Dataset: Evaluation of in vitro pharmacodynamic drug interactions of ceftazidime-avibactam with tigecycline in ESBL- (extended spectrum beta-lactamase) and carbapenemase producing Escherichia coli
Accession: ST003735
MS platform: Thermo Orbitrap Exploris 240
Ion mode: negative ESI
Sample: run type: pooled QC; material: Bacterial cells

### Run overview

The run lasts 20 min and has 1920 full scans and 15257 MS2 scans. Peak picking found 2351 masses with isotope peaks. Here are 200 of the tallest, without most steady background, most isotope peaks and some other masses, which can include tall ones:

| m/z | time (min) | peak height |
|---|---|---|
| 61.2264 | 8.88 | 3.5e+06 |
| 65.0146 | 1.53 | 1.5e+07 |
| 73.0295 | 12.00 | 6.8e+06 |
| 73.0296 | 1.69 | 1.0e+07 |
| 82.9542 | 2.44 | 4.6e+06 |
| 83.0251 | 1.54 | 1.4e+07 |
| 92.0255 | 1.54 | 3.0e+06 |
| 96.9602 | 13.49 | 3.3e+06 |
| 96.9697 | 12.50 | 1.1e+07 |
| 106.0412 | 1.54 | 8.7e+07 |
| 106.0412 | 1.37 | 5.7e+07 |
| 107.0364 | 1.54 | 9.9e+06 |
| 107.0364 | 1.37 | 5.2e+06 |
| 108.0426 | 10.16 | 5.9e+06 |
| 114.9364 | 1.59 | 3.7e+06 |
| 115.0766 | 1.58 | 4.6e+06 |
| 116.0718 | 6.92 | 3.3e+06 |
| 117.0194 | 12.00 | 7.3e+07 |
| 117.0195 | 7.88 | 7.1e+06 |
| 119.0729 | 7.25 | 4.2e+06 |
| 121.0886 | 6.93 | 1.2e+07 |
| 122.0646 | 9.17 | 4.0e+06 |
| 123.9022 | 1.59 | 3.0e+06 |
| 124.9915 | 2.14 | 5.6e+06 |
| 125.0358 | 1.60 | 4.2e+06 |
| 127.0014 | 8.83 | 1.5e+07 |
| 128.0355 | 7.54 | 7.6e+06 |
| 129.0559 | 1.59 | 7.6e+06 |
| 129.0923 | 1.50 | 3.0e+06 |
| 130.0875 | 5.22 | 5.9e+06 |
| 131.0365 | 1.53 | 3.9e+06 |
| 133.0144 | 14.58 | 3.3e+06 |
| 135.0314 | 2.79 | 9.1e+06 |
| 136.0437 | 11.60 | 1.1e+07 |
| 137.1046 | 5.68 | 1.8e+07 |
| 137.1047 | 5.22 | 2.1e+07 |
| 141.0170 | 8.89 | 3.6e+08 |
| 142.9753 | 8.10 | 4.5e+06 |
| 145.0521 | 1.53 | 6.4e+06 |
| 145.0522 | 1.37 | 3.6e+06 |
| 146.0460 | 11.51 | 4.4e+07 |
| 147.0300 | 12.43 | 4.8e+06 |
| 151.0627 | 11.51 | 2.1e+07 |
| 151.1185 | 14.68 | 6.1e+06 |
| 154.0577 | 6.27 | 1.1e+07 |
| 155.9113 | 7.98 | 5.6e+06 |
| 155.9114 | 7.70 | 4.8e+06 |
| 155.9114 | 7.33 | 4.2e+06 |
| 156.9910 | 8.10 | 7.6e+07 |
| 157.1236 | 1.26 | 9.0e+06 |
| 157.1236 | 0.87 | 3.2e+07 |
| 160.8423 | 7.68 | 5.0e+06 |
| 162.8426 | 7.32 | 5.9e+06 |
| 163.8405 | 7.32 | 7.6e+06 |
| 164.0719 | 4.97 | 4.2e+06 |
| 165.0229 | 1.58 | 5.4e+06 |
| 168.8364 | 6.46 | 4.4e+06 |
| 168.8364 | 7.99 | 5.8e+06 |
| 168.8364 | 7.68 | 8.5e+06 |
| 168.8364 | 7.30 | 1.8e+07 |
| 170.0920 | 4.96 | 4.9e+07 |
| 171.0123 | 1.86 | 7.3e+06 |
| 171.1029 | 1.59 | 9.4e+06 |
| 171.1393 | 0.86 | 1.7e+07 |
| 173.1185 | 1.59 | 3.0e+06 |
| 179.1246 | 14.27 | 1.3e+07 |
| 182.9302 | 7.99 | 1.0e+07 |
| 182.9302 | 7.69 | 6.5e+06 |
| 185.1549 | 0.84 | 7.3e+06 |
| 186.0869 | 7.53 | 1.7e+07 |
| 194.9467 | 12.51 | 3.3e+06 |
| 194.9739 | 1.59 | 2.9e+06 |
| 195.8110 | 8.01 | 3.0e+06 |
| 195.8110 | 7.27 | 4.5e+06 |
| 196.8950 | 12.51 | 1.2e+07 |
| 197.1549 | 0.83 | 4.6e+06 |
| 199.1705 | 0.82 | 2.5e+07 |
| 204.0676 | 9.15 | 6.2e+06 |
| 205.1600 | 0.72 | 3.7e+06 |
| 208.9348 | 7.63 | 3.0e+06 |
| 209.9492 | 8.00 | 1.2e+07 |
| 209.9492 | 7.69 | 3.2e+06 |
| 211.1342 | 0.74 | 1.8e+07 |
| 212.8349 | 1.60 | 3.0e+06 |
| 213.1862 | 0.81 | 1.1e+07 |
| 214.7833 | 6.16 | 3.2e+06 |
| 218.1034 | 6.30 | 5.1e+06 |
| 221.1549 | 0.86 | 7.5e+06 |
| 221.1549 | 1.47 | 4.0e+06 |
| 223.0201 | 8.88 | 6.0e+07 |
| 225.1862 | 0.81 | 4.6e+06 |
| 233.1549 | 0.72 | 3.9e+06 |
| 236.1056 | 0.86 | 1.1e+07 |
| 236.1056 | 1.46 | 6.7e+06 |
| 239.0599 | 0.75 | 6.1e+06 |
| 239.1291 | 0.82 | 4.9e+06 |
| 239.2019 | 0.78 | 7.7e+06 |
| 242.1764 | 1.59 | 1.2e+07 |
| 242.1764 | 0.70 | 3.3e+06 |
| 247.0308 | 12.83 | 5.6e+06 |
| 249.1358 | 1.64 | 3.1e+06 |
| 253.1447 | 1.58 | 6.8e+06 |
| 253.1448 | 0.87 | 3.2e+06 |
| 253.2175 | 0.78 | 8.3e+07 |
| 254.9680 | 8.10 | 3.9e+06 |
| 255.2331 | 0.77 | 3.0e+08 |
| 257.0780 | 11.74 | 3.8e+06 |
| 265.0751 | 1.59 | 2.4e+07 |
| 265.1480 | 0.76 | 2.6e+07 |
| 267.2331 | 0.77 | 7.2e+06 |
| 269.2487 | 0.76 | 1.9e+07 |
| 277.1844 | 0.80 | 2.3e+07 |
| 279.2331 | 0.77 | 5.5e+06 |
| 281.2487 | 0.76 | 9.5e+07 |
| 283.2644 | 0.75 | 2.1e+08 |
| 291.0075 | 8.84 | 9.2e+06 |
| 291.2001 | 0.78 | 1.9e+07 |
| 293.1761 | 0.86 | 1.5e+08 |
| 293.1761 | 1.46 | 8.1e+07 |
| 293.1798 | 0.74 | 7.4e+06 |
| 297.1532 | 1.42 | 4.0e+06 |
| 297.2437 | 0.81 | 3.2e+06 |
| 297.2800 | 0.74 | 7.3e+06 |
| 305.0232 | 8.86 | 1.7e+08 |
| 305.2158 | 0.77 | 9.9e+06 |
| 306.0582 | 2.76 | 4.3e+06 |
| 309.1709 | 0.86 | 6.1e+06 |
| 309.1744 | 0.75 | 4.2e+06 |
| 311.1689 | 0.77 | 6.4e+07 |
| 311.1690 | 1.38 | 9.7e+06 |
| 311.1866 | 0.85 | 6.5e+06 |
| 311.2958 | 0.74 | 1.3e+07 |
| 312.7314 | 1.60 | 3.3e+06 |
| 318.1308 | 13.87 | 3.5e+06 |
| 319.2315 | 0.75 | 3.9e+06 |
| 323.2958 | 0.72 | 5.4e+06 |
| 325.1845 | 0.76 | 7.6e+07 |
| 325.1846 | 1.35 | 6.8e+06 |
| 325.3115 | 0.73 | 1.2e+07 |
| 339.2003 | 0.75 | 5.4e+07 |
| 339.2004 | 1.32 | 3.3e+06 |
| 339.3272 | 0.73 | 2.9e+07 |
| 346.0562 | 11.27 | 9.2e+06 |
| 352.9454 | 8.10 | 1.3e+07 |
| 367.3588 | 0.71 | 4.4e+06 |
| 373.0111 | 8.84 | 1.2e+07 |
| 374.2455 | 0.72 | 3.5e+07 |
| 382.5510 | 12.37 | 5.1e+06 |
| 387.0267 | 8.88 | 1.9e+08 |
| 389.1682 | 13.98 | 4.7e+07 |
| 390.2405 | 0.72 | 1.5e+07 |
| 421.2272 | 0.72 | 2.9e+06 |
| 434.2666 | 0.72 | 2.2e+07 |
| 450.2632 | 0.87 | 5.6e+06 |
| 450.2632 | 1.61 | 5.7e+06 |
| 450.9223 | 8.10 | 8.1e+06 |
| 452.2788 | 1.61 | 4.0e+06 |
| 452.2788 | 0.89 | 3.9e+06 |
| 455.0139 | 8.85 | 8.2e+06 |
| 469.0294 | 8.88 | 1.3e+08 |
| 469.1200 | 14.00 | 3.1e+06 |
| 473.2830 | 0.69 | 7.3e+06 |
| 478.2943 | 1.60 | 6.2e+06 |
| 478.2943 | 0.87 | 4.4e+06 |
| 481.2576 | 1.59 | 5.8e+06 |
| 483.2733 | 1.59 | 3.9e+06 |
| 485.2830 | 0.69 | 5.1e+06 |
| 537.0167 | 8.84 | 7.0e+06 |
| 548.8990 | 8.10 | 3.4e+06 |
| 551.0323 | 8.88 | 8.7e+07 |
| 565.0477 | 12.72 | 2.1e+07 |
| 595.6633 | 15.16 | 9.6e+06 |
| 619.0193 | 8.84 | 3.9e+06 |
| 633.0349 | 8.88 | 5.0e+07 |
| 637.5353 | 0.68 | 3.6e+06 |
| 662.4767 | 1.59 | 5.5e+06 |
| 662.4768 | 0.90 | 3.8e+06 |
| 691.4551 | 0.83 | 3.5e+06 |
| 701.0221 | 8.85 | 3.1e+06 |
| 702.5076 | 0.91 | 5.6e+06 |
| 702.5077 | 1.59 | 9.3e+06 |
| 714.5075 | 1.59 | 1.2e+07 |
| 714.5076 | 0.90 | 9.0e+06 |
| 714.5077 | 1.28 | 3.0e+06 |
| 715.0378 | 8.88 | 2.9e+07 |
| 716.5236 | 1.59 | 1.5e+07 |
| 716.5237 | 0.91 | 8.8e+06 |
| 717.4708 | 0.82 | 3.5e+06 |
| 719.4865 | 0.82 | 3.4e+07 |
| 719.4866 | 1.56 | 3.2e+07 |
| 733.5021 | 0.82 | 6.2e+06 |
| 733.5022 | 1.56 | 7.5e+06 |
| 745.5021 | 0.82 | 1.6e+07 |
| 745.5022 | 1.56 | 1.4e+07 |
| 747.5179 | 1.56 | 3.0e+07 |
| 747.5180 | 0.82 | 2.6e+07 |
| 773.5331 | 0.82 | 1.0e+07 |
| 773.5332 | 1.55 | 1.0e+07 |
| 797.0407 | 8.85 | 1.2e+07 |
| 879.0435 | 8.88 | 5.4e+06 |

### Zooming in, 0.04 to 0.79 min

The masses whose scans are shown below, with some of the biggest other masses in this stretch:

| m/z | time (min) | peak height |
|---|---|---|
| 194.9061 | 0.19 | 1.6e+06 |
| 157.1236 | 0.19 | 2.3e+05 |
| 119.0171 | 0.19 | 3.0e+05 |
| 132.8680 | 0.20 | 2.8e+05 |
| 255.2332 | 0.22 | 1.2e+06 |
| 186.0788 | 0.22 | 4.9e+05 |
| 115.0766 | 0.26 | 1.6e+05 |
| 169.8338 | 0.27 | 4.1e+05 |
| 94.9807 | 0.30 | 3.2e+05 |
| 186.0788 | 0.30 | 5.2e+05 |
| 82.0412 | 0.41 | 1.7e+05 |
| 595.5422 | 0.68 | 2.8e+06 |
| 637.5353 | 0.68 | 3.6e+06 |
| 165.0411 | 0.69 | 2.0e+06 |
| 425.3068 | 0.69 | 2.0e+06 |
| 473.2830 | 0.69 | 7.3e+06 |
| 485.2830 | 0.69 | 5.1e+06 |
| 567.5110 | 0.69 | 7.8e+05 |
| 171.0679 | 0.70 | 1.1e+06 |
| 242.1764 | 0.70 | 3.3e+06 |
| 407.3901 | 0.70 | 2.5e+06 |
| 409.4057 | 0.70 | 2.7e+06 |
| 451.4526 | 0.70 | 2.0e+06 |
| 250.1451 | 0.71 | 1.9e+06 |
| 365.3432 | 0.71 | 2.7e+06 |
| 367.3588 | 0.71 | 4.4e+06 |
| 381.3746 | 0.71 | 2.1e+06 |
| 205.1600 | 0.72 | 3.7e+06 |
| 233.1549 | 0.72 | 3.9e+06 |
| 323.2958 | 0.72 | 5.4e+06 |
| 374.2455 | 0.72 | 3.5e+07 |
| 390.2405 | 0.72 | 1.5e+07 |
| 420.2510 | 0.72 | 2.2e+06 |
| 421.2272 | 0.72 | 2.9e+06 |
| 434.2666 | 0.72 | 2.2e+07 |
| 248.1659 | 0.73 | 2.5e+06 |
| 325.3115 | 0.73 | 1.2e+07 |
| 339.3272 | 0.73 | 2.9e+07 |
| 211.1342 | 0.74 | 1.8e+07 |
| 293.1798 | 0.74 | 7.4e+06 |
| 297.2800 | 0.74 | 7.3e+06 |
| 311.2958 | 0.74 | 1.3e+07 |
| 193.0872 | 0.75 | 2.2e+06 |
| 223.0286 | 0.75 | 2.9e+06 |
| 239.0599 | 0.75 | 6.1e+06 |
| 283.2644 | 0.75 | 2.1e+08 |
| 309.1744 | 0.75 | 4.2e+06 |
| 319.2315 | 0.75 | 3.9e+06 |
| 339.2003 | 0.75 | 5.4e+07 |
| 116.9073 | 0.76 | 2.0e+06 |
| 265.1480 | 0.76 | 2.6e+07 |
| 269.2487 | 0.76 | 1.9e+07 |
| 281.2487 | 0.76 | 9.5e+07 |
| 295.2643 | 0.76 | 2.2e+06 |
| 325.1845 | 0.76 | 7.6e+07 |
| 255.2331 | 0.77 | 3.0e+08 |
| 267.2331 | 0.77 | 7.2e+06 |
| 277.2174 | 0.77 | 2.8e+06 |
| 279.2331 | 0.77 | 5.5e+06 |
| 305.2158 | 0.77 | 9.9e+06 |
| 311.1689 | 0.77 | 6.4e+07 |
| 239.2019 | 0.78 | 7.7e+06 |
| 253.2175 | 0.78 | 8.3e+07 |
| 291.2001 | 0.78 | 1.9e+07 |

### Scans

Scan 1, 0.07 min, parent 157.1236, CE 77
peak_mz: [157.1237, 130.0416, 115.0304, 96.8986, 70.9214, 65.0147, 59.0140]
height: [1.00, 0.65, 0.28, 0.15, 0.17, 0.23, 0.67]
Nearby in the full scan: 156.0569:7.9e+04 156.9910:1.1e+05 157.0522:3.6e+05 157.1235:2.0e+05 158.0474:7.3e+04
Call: Ion C9H17O2-, likely [M-H]- of C9H18O2; structure open. The spectrum may be mixed.

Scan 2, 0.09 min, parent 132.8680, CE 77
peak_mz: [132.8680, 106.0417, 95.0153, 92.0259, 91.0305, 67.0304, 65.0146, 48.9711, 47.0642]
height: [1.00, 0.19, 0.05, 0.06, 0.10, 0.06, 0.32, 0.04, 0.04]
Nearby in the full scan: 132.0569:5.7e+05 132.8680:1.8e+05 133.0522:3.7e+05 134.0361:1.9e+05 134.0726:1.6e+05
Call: No confident formula. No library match. The spectrum may be mixed.

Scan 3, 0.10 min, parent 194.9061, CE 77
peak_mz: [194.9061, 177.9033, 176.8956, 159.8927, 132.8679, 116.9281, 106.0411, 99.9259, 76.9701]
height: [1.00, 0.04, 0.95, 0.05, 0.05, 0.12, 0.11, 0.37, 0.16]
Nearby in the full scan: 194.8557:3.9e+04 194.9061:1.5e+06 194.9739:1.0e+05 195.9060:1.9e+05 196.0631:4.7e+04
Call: Likely inorganic or metal-containing ion.

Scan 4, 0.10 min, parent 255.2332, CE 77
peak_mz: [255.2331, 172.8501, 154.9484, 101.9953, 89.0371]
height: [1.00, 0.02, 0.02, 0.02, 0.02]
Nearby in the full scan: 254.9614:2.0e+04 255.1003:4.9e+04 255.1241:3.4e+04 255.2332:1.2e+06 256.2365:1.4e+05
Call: Ion formula C16H31O2-; adduct and structure open.

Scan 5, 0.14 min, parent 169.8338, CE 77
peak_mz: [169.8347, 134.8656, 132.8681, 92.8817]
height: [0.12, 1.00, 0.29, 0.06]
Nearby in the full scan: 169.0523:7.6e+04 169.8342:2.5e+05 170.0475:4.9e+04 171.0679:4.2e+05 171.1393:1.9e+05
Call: Likely inorganic or metal-containing ion. This scan alone may not settle the call.

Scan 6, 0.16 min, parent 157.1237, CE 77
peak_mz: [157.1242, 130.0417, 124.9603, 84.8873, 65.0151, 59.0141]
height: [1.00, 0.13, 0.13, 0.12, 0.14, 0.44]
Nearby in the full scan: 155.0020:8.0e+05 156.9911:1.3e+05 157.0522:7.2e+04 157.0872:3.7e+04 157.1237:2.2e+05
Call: Ion C9H17O2-, likely [M-H]- of C9H18O2; structure open. The spectrum may be mixed.

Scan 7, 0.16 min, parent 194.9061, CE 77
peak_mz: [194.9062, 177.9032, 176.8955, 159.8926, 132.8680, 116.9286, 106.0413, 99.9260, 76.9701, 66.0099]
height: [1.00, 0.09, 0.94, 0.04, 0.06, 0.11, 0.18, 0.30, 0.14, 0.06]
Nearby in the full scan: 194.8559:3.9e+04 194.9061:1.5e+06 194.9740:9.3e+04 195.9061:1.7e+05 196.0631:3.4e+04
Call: Likely inorganic or metal-containing ion.

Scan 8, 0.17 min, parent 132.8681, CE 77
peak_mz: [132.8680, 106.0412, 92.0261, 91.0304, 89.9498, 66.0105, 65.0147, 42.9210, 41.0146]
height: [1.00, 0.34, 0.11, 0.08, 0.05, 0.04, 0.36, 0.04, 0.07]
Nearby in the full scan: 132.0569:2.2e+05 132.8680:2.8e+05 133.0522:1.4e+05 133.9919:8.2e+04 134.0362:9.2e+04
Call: No confident formula. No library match.

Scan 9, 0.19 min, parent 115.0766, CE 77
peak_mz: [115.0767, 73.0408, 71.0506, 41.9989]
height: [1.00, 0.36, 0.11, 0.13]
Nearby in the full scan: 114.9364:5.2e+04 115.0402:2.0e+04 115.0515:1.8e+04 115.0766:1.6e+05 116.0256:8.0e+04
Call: Ion C6H11O2-, likely [M-H]- of C6H12O2; structure open.

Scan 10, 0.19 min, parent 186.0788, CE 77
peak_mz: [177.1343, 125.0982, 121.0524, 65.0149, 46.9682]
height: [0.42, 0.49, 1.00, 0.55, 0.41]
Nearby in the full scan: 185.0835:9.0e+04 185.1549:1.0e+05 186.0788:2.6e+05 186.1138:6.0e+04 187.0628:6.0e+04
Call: Ion C9H8N5-, likely [M-H]- of C9H9N5; structure open.
Peak formulas, by exact mass:
- 65.0149 C3HN2-
- 121.0524 C5H5N4-

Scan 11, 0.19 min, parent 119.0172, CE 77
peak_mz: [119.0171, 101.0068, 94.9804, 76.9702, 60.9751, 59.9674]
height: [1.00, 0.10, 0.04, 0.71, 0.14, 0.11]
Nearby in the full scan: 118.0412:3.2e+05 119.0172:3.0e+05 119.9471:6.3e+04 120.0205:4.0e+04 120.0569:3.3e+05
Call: Ion formula probably C4H7O2S-. Class: Sulfonyls.
Peak formulas, by exact mass:
- 60.9751 CHOS-
- 76.9702 CHO2S-
- 101.0068 C4H5OS-
- 119.0171 C4H7O2S- precursor

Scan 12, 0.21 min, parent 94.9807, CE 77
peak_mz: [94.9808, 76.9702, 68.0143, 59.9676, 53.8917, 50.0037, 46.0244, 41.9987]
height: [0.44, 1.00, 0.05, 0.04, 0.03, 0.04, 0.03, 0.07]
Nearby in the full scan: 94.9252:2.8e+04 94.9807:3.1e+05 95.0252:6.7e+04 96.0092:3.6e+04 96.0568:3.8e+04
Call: Ion CH3O3S-, likely [M-H]- of CH4O3S; structure open. This scan alone may not settle the call.
Peak formulas, by exact mass:
- 76.9702 CHO2S-
- 94.9808 CH3O3S- precursor
Possible structures for CH4O3S [M-H]- (probability):
- Methanesulfonic acid, CS(=O)(=O)O: 0.29
- C=S(=O)(O)O: 0.04
- other: 0.67

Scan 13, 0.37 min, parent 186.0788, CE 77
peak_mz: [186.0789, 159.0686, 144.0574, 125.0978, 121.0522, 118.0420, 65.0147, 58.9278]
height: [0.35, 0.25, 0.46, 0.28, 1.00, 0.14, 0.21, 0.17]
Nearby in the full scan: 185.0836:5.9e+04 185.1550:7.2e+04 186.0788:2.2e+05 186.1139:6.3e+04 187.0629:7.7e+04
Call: Ion C9H8N5-, likely [M-H]- of C9H9N5; structure open.
Peak formulas, by exact mass:
- 65.0147 C3HN2-
- 118.0420 C6H4N3-
- 121.0522 C5H5N4-
- 144.0574 C8H6N3-
- 159.0686 C8H7N4-
- 186.0789 C9H8N5- precursor

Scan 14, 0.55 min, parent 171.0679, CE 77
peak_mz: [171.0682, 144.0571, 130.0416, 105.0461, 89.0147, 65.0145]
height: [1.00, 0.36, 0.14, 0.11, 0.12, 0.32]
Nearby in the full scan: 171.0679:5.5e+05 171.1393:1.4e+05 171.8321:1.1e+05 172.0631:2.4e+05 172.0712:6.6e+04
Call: Ion formula C9H7N4-; adduct and structure open.
Peak formulas, by exact mass:
- 65.0145 C3HN2-
- 105.0461 C6H5N2-
- 130.0416 C7H4N3-
- 144.0571 C8H6N3-
- 171.0682 C9H7N4- precursor

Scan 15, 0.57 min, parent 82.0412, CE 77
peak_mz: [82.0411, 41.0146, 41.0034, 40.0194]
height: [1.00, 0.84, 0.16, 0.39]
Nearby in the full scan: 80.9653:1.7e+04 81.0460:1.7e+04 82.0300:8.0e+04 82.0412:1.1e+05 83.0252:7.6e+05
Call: Ion formula C3H4N3-; adduct and structure open.
Peak formulas, by exact mass:
- 40.0194 C2H2N-
- 82.0411 C3H4N3- precursor

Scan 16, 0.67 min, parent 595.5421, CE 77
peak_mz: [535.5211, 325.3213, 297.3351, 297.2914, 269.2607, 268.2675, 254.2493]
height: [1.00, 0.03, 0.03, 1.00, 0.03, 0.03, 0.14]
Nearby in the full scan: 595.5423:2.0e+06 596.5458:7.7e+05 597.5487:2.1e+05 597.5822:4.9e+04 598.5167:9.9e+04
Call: Ion formula C36H71N2O4-; adduct and structure open. Class: Fatty Acyls.
Peak formulas, by exact mass:
- 254.2493 C16H32NO-
- 297.2914 C18H37N2O-
- 535.5211 C34H67N2O2-

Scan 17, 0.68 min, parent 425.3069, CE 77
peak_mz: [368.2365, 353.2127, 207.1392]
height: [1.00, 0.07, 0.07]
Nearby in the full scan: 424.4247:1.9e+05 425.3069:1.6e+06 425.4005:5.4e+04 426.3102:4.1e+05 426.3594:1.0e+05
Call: Ion C28H41O3-, likely [M-H]- of C28H42O3; structure open.
Peak formulas, by exact mass:
- 207.1392 C13H19O2-
- 353.2127 C23H29O3-
- 368.2365 C24H32O3-•
Possible structures for C28H42O3 [M-H]- (probability):
- CC(C)(C)c1cc(O)cc(C(C)(C)C)c1Oc1c(C(C)(C)C)cc(O)cc1C(C)(C)C: 0.11
- CC(C)(C)c1cc(Oc2cc(C(C)(C)C)c(O)c(C(C)(C)C)c2)cc(C(C)(C)C)c1O: 0.08
- CC(C)(C)c1cc(Oc2cc(C(C)(C)C)c(O)cc2C(C)(C)C)c(C(C)(C)C)cc1O: 0.04
- 3,5-dibutyl-4-(2,6-dibutyl-4-hydroxyphenoxy)phenol, CCCCc1cc(O)cc(CCCC)c1Oc1c(CCCC)cc(O)cc1CCCC: 0.04
- other: 0.73

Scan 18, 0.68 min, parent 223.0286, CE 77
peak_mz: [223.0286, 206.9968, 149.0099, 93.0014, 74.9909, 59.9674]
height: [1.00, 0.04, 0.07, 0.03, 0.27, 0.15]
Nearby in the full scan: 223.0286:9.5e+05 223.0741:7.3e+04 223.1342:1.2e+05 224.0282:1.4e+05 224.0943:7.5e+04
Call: Level 4: C7H11O6S-.
Peak formulas, by exact mass:
- 74.9909 C2H3OS-
- 93.0014 C2H5O2S-
- 149.0099 C4H5O6-
- 206.9968 C6H7O6S-
- 223.0286 C7H11O6S- precursor

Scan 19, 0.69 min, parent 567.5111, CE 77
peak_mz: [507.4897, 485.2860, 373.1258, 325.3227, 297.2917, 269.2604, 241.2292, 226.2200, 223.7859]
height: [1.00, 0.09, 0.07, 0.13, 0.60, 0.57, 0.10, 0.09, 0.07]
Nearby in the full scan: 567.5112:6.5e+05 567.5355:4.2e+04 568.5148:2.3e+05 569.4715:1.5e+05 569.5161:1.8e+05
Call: Ion formula C34H67N2O4-; adduct and structure open. Class: Fatty Acyls.
Peak formulas, by exact mass:
- 241.2292 C14H29N2O-
- 269.2604 C16H33N2O-
- 297.2917 C18H37N2O-
- 325.3227 C20H41N2O-
- 507.4897 C32H63N2O2-

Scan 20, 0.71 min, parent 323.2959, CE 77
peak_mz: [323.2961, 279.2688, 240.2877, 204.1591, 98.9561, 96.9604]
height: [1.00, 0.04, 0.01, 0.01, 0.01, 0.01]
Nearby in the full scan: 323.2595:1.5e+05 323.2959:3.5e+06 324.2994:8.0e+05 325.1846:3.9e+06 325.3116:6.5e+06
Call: Ion C21H39O2-, likely [M-H]- of C21H40O2; structure open.
Peak formulas, by exact mass:
- 279.2688 C19H35O-
- 323.2961 C21H39O2- precursor

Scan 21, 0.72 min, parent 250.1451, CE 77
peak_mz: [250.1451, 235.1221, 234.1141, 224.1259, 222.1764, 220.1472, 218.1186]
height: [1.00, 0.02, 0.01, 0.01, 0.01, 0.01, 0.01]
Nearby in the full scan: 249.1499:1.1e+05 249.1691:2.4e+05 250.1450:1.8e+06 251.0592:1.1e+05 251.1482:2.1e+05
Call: Ion formula C14H20NO3-; adduct and structure open.
Peak formulas, by exact mass:
- 218.1186 C13H16NO2-
- 234.1141 C13H16NO3-
- 235.1221 C13H17NO3-•
- 250.1451 C14H20NO3- precursor

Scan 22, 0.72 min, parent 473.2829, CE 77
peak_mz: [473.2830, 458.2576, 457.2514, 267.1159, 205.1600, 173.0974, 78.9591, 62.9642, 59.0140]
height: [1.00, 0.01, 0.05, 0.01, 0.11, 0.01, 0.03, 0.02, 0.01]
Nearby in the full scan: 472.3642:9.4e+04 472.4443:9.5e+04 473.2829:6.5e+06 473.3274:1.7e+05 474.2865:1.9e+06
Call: Ion C28H42O4P-, likely [M-H]- of C28H43O4P; structure open. Class: Organic phosphoric acids and derivatives.
Peak formulas, by exact mass:
- 78.9591 O3P-
- 173.0974 C12H13O-
- 205.1600 C14H21O-
- 267.1159 C14H20O3P-
- 457.2514 C27H38O4P-
- 473.2830 C28H42O4P- precursor
Possible structures for C28H43O4P [M-H]- (probability):
- bis(2,4-ditert-butylphenyl) hydrogen phosphate, CC(C)(C)c1ccc(OP(=O)(O)Oc2ccc(C(C)(C)C)cc2C(C)(C)C)c(C(C)(C)C)c1: 0.46
- bis(3,5-ditert-butyl-4-hydroxyphenyl)phosphinic acid, CC(C)(C)c1cc(P(=O)(O)c2cc(C(C)(C)C)c(O)c(C(C)(C)C)c2)cc(C(C)(C)C)c1O: 0.09
- CC(C)(C)CC(C)(C)c1ccc(OP(=O)(O)Oc2ccc(C(C)(C)CC(C)(C)C)cc2)cc1: 0.06
- bis(3,5-ditert-butylphenyl) hydrogen phosphate, CC(C)(C)c1cc(OP(=O)(O)Oc2cc(C(C)(C)C)cc(C(C)(C)C)c2)cc(C(C)(C)C)c1: 0.03
- other: 0.36

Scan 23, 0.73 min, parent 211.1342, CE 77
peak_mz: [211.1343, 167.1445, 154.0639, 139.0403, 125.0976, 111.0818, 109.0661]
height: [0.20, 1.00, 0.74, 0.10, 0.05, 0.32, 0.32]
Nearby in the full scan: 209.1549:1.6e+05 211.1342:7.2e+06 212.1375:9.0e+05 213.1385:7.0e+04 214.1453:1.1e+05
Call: Ion C12H19O3-, likely [M-H]- of C12H20O3; structure open.
Peak formulas, by exact mass:
- 109.0661 C7H9O-
- 111.0818 C7H11O-
- 125.0976 C8H13O-
- 139.0403 C7H7O3-
- 154.0639 C8H10O3-•
- 167.1445 C11H19O-
- 211.1343 C12H19O3- precursor
Possible structures for C12H20O3 [M-H]- (probability):
- 2-tert-butyl-5,5-dimethyl-4-oxohex-2-enoic acid, CC(C)(C)C(=O)C=C(C(=O)O)C(C)(C)C: 0.06
- 3,3-bis(2-methylpropyl)oxolane-2,5-dione, CC(C)CC1(CC(C)C)CC(=O)OC1=O: 0.06
- 3,5-ditert-butyl-5-hydroxyfuran-2-one, CC(C)(C)C1=CC(O)(C(C)(C)C)OC1=O: 0.06
- 3,4-ditert-butyloxolane-2,5-dione, CC(C)(C)C1C(=O)OC(=O)C1C(C)(C)C: 0.03
- other: 0.79

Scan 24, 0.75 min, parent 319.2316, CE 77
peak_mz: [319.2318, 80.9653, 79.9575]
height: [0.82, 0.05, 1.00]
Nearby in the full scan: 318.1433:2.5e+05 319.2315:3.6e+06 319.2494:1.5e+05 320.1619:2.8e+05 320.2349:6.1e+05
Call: Ion C17H35O3S-, likely [M-H]- of C17H36O3S; structure open.
Peak formulas, by exact mass:
- 80.9653 HO3S-
- 319.2318 C17H35O3S- precursor
Possible structures for C17H36O3S [M-H]- (probability):
- heptadecane-1-sulfonic acid, CCCCCCCCCCCCCCCCCS(=O)(=O)O: 0.10
- other: 0.90

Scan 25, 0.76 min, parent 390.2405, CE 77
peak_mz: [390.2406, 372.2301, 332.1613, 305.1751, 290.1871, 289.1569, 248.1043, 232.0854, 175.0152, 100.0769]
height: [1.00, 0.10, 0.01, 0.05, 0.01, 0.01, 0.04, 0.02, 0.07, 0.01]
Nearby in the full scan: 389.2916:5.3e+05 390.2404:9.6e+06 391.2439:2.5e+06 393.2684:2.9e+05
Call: Ion C21H32N3O4-, likely [M-H]- of C21H33N3O4; structure open.
Peak formulas, by exact mass:
- 100.0769 C5H10NO-
- 232.0854 C12H12N2O3-•
- 248.1043 C12H14N3O3-
- 289.1569 C16H21N2O3-
- 290.1871 C16H24N3O2-
- 332.1613 C17H22N3O4-
- 372.2301 C21H30N3O3-
- 390.2406 C21H32N3O4- precursor
Possible structures for C21H33N3O4 [M-H]- (probability):
- CC(C)(C)C(=O)Nc1cc(NC(=O)C(C)(C)C)c(O)c(NC(=O)C(C)(C)C)c1 (in silico): 0.14
- CC(C)(C)NC(=O)c1cc(NC(=O)C(C)(C)C)c(O)c(NC(=O)C(C)(C)C)c1: 0.06
- CC(C)(C)NC(=O)c1cc(NC(=O)C(C)(C)C)cc(NC(=O)C(C)(C)C)c1O: 0.03
- other: 0.77

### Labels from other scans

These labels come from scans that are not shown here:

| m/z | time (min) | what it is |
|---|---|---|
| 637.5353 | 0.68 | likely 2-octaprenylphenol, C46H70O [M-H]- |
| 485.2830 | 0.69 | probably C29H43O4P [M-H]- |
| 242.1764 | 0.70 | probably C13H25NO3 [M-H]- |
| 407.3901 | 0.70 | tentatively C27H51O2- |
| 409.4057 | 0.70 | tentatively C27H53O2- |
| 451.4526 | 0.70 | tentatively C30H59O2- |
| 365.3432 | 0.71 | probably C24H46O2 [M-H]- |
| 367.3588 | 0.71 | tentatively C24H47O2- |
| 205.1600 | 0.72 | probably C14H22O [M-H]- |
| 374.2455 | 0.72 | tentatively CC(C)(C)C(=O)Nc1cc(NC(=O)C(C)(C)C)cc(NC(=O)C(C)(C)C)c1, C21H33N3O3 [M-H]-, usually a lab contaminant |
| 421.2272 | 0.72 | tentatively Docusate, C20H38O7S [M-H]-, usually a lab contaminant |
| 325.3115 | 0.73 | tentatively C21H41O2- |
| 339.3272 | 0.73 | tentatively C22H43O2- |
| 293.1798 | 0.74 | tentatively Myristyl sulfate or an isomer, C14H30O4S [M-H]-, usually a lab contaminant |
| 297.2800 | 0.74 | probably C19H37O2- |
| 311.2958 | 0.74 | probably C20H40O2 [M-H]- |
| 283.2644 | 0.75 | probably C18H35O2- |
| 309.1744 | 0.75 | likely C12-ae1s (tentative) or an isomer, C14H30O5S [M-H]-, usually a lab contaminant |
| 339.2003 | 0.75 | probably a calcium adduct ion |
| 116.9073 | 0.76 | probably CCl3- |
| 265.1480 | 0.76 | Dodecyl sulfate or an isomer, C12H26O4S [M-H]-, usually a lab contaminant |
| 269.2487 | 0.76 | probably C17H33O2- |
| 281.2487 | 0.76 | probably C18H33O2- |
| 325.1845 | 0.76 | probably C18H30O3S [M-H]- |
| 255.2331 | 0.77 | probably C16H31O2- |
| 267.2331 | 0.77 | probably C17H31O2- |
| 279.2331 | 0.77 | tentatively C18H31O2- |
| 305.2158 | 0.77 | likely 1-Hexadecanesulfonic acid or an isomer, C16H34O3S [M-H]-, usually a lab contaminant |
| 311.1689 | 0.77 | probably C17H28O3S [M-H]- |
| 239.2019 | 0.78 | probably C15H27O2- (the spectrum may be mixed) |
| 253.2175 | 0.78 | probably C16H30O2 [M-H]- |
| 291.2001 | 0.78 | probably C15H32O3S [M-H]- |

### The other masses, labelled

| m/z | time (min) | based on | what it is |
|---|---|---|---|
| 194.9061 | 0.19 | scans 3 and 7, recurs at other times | probably an inorganic or metal-containing ion (perhaps background, or a peak's tail) |
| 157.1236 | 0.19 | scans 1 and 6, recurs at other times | probably C9H18O2 [M-H]- (the spectrum may be mixed) (perhaps background, or a peak's tail) |
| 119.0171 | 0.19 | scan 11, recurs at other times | tentatively C4H7O2S- (perhaps background, or a peak's tail) |
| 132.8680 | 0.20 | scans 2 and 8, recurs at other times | not assigned (perhaps background, or a peak's tail) |
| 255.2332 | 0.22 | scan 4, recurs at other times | probably C16H31O2- (perhaps background, or a peak's tail) |
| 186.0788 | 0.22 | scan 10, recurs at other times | probably C9H9N5 [M-H]- (perhaps background, or a peak's tail) |
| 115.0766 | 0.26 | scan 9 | probably C6H12O2 [M-H]- |
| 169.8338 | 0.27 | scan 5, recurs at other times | probably an inorganic or metal-containing ion (perhaps background, or a peak's tail) |
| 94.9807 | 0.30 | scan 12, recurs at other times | probably CH4O3S [M-H]- (perhaps background, or a peak's tail) |
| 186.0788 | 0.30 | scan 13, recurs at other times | probably C9H9N5 [M-H]- (perhaps background, or a peak's tail) |
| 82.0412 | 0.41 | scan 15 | C3H4N3- |
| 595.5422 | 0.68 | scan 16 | C36H71N2O4- |
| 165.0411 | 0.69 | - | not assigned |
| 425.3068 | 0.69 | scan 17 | probably C28H42O3 [M-H]- |
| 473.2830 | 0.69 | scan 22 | probably C28H43O4P [M-H]- |
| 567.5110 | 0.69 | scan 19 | C34H67N2O4- |
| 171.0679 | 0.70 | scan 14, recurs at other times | C9H7N4- (perhaps background, or a peak's tail) |
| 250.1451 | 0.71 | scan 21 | C14H20NO3- |
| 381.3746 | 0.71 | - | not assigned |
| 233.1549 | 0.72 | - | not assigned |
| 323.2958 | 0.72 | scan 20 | probably C21H40O2 [M-H]- |
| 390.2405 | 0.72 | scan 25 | probably C21H33N3O4 [M-H]- |
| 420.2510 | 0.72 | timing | probably [M+HCOO]- of the molecule that gives 374.2455 (C21H33N3O3), usually a lab contaminant |
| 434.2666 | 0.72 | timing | probably [M+CH3COO]- of the molecule that gives 374.2455 (C21H33N3O3), usually a lab contaminant |
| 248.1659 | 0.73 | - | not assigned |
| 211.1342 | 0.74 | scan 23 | probably C12H20O3 [M-H]- |
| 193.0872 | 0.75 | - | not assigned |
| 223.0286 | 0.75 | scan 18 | C7H11O6S- |
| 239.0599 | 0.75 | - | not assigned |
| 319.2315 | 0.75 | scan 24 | probably C17H36O3S [M-H]- |
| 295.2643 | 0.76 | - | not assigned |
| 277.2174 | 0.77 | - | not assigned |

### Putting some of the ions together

- At 0.72 min, 3 masses probably come from one molecule, tentatively CC(C)(C)C(=O)Nc1cc(NC(=O)C(C)(C)C)cc(NC(=O)C(C)(C)C)c1 (C21H33N3O3), usually a lab contaminant: 374.2455 [M-H]-, 420.2510 [M+HCOO]- and 434.2666 [M+CH3COO]-.